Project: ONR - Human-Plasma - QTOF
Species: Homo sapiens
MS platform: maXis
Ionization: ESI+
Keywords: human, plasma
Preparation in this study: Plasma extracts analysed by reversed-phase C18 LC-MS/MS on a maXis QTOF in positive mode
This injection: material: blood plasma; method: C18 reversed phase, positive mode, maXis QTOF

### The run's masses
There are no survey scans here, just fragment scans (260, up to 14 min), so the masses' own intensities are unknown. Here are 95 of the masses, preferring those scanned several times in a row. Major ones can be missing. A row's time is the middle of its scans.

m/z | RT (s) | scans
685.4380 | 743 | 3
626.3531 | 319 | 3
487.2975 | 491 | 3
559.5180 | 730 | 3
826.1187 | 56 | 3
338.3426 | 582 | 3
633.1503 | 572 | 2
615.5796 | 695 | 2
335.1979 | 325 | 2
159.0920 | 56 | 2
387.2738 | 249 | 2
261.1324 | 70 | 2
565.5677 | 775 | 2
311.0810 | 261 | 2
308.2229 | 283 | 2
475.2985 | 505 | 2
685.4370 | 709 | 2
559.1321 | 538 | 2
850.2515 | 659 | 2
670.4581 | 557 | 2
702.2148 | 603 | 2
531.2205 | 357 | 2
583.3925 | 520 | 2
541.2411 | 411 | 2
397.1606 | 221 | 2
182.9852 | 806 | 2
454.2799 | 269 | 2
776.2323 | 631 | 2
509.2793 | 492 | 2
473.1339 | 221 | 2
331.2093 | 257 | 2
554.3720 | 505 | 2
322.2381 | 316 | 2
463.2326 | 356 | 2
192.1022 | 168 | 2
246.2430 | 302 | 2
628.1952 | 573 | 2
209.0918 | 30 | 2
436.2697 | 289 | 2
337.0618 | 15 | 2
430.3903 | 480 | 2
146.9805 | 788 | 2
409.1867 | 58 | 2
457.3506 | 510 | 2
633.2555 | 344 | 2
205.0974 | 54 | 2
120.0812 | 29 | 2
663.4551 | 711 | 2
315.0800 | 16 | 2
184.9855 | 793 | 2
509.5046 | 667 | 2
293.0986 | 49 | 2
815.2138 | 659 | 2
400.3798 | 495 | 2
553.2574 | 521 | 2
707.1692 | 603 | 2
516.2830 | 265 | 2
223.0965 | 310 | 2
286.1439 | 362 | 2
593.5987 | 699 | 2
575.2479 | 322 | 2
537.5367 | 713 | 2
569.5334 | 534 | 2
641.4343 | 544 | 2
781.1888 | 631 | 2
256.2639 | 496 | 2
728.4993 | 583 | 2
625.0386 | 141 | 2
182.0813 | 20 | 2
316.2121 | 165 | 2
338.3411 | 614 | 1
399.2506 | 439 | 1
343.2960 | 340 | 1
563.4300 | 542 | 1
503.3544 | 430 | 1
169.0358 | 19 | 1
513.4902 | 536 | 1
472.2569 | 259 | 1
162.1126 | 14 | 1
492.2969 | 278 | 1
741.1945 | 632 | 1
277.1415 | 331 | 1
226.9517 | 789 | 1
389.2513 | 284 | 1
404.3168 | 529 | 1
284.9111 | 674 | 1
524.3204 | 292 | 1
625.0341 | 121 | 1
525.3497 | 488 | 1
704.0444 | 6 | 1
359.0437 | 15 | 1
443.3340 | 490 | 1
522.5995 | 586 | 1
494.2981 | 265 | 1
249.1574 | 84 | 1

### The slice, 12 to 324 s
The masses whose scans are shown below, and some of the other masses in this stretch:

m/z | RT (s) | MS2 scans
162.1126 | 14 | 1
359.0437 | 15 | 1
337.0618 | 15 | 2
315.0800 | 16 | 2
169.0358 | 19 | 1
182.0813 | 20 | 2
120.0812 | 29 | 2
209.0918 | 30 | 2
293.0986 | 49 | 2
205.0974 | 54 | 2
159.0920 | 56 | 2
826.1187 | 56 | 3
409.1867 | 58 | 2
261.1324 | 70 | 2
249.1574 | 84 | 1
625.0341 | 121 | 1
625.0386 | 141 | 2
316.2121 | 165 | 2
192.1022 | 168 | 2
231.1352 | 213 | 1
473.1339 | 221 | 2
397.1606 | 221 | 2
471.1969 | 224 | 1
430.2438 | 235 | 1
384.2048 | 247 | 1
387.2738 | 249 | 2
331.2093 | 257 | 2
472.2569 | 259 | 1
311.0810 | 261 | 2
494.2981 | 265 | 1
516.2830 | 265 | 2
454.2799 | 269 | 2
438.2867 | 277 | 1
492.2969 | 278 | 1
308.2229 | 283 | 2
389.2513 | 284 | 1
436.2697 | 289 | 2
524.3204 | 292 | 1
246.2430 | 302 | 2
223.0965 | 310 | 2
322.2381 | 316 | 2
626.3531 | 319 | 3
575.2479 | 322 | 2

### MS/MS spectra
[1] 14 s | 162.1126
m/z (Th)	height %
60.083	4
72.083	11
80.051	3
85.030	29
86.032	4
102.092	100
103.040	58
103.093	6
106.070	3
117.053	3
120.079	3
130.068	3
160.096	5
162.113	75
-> Tentative composition C7H16NO3+. This scan alone may not settle the call. Estimated probability 0.90.
Peaks: 162.113 C7H16NO3+ precursor; 103.040 C4H7O3+ (loss of C3H9N); 102.092 C5H12NO+ (loss of C2H4O2)

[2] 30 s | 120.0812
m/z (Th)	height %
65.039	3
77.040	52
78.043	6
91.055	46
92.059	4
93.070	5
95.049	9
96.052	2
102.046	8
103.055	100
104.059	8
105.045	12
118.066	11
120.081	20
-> The ion is C8H10N+. This scan alone may not settle the call. Estimated probability 0.95.
Peaks: 120.081 C8H10N+ precursor; 103.055 C8H7+ (loss of NH3); 93.070 C7H9+ (loss of HCN); 91.055 C7H7+ (loss of CH3N); 77.040 C6H5+ (loss of C2H5N)

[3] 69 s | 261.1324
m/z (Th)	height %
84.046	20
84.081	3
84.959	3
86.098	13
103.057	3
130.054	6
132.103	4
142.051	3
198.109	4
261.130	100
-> Fragments with one fitting formula: 132.103 C6H14NO2+, 84.081 C5H10N+.

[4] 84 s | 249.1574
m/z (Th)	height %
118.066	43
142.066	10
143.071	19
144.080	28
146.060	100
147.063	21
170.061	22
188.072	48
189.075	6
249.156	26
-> The ion is C12H22N2NaO2+. Another ion of the same compound would help confirm this. Much of the strong signal is not assigned to this ion.

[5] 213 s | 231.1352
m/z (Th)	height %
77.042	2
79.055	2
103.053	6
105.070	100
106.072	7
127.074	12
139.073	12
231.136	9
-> Tentatively 2-N-[(2-methylphenyl)methyl]-1,3,5-triazine-2,4,6-triamine, Cc1ccccc1CNc1nc(N)nc(N)n1 (C11H14N6, [M+H]+). Estimated probability 0.50. Likely class: Benzene and substituted derivatives.
Ranked candidates for C11H14N6 [M+H]+: 2-N-[(2-methylphenyl)methyl]-1,3,5-triazine-2,4,6-triamine, Cc1ccccc1CNc1nc(N)nc(N)n1 (0.50); 2-N-[(4-methylphenyl)methyl]-1,3,5-triazine-2,4,6-triamine, Cc1ccc(CNc2nc(N)nc(N)n2)cc1 (0.04); other (0.46)

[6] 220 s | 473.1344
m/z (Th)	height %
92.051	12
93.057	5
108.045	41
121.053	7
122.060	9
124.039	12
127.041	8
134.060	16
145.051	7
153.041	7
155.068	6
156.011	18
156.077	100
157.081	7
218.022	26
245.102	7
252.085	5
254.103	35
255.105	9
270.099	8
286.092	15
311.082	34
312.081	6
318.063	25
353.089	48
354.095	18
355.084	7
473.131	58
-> Losses from the precursor: C6H10O5 to 311.082. Fragments with one fitting formula: 156.077 C6H10N3O2+, 145.051 C7H5N4+, 124.039 C6H6NO2+, 122.060 C7H8NO+, 108.045 C6H6NO+.

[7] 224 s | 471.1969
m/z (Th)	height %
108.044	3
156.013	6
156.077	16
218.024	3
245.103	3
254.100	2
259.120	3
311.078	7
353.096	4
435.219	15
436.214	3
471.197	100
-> Fragments with one fitting formula: 156.077 C6H10N3O2+, 108.044 C6H6NO+.

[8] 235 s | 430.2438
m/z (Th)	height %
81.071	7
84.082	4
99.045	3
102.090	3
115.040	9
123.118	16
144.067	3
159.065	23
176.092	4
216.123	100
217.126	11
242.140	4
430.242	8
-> [M+H]+ of C21H35NO8, probably COC(=O)CCC(=O)OCCN1C(C)(C)CC(OC(=O)CCC(=O)OC)CC1(C)C. Estimated probability 0.78. Likely class: Carboxylic acids and derivatives.
Peaks: 430.242 C21H36NO8+ precursor; 242.140 C12H20NO4+; 216.123 C10H18NO4+; 176.092 C7H14NO4+; 159.065 C7H11O4+; 123.118 C9H15+; 115.040 C5H7O3+
Ranked candidates for C21H35NO8 [M+H]+: COC(=O)CCC(=O)OCCN1C(C)(C)CC(OC(=O)CCC(=O)OC)CC1(C)C (0.78); other (0.22)

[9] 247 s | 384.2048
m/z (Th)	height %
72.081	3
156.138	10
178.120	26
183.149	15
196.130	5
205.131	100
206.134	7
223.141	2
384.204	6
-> Candidate ion formulas, none certain: C18H31N3O4P+ 0.20.

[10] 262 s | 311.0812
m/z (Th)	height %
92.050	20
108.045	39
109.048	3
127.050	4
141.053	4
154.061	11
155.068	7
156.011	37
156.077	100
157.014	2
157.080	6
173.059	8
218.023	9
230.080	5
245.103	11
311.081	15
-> [M+H]+ of C12H14N4O4S, probably Sulfadimethoxine, COc1cc(NS(=O)(=O)c2ccc(N)cc2)nc(OC)n1. Estimated probability 0.79. Likely class: Benzene and substituted derivatives.
Peaks: 311.081 C12H15N4O4S+ precursor; 245.103 C12H13N4O2+ (loss of H2O2S); 218.023 C6H8N3O4S+ (loss of C6H7N); 156.077 C6H10N3O2+; 156.011 C6H6NO2S+; 154.061 C6H8N3O2+; 108.045 C6H6NO+; 92.050 C6H6N+
Ranked candidates for C12H14N4O4S [M+H]+: Sulfadimethoxine, COc1cc(NS(=O)(=O)c2ccc(N)cc2)nc(OC)n1 (0.79); sulphamoprine, COc1cc(OC)nc(NS(=O)(=O)c2ccc(N)cc2)n1 (0.09); Sulfadoxine, COc1ncnc(NS(=O)(=O)c2ccc(N)cc2)c1OC (0.05); other (0.07)

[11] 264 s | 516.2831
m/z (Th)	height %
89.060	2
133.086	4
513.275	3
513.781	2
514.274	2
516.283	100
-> Tentative composition C22H46NO10S+. This scan alone may not settle the call.

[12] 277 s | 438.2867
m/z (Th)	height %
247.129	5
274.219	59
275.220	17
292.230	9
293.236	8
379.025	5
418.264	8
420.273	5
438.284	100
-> Tentative composition C24H40NO6+. This scan alone may not settle the call.

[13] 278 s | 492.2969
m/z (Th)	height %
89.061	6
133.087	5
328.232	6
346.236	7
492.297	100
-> Tentative composition C27H42NO7+. This scan alone may not settle the call. Estimated probability 0.82.

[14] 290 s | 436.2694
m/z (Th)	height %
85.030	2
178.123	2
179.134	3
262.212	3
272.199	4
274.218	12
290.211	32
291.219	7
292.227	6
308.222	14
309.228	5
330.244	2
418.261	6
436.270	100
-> The ion is C24H38NO6+.

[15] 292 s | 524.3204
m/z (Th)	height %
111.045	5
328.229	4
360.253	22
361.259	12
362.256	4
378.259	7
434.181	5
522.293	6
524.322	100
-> C28H46NO8+; most likely C28H45NO8 as [M+H]+. No structure assigned. Estimated probability 0.87.
Peaks: 524.322 C28H46NO8+ precursor; 361.259 C19H37O6+; 360.253 C22H34NO3+; 111.045 C6H7O2+

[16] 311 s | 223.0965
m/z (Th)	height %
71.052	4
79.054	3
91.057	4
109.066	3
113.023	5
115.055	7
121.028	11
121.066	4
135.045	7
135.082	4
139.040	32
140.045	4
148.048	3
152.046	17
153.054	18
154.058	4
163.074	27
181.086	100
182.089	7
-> Tentative composition C12H15O4+. The call may need more than this one scan. Estimated probability 0.74.
Peaks: 181.086 C10H13O3+ (loss of C2H2O); 139.040 C7H7O3+ (loss of C5H8O); 135.045 C8H7O2+ (loss of C4H8O2); 115.055 C9H7+; 113.023 C5H5O3+

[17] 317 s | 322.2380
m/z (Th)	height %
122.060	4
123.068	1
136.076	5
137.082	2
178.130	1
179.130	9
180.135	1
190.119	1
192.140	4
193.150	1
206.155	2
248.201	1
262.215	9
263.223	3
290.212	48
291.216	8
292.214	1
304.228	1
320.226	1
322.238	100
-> C19H32NO3+; most likely C19H31NO3 as [M+H]+. No structure assigned. This scan alone may not settle the call. Estimated probability 0.91.
Peaks: 322.238 C19H32NO3+ precursor; 290.212 C18H28NO2+ (loss of CH4O); 206.155 C13H20NO+; 136.076 C8H10NO+; 122.060 C7H8NO+
Ranked candidates for C19H31NO3 [M+H]+: Penicolinate D, COC(=O)c1ccc(CCCCCCCCCCC(C)O)cn1 (0.09); CCCCCCCCC1CCC(O)c2[nH]c(C)c(OC)c(=O)c21 (0.03); other (0.88)

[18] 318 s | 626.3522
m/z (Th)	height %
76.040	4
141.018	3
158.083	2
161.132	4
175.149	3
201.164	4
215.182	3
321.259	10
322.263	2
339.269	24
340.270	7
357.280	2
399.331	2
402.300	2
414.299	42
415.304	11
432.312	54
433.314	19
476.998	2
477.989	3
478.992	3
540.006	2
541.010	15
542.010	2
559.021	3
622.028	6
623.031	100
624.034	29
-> C32H52NO11+; most likely C32H51NO11 as [M+H]+. No structure assigned.

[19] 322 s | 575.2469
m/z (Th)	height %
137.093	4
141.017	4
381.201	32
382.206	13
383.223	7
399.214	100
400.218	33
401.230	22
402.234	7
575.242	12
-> C28H40NaO11+; most likely C28H40O11 as [M+Na]+. No structure assigned. Estimated probability 0.77.
Peaks: 575.242 C28H40NaO11+ precursor; 401.230 C22H34NaO5+; 399.214 C22H32NaO5+; 383.223 C24H31O4+

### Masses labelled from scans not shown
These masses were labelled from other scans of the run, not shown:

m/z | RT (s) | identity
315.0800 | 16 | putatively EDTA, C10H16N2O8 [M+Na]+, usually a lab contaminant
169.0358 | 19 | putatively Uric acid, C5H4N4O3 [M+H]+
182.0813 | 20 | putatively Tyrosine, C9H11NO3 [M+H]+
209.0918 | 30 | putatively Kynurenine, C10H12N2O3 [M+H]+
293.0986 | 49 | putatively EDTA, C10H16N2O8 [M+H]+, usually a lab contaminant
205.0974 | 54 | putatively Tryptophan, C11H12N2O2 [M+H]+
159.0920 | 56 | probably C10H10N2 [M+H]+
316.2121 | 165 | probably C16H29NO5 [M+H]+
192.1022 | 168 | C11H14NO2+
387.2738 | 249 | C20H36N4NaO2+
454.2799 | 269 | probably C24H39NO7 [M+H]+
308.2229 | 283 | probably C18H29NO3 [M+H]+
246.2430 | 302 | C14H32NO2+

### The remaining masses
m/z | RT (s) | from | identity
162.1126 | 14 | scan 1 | tentatively C7H16NO3+
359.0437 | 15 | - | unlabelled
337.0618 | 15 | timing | probably [M+2Na-H]+ of the molecule that gives 315.0800 (putatively EDTA), usually a lab contaminant
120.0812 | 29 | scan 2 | probably C8H10N+
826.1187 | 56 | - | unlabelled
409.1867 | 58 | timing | probably [2M+H]+ of the molecule that gives 205.0974 (putatively Tryptophan)
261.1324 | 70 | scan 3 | unlabelled
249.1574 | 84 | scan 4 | probably C12H22N2NaO2+ (the spectrum may be mixed)
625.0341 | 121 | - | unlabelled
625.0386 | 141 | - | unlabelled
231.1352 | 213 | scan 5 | tentatively 2-N-[(2-methylphenyl)methyl]-1,3,5-triazine-2,4,6-triamine, C11H14N6 [M+H]+
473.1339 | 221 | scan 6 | unlabelled
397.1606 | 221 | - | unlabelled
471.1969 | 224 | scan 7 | unlabelled
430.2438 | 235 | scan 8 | likely COC(=O)CCC(=O)OCCN1C(C)(C)CC(OC(=O)CCC(=O)OC)CC1(C)C, C21H35NO8 [M+H]+, usually a lab contaminant
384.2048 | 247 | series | likely an ethoxylated polymer, in a series with steps of C2H4O
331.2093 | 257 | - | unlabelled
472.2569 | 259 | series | likely an ethoxylated polymer, in a series with steps of C2H4O
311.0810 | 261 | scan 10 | likely Sulfadimethoxine, C12H14N4O4S [M+H]+, often an added standard
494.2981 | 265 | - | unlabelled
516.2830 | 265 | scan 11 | tentatively C22H46NO10S+, in a PEG-type series, so probably a contaminant
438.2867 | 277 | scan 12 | tentatively C24H40NO6+
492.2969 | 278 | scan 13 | tentatively C27H42NO7+
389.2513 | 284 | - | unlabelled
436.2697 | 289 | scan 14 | probably C24H38NO6+
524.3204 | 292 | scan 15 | probably C28H45NO8 [M+H]+
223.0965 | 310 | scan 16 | tentatively C12H15O4+
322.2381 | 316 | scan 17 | probably C19H31NO3 [M+H]+
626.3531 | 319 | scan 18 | probably C32H51NO11 [M+H]+
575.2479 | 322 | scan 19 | probably C28H40O11 [M+Na]+

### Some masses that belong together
- At 16 s, 2 masses probably come from one molecule, putatively EDTA (C10H16N2O8), usually a lab contaminant: 315.0800 [M+Na]+ and 337.0618 [M+2Na-H]+.
- At 54 s, 2 masses probably come from one molecule, putatively Tryptophan (C11H12N2O2): 205.0974 [M+H]+ and 409.1867 [2M+H]+.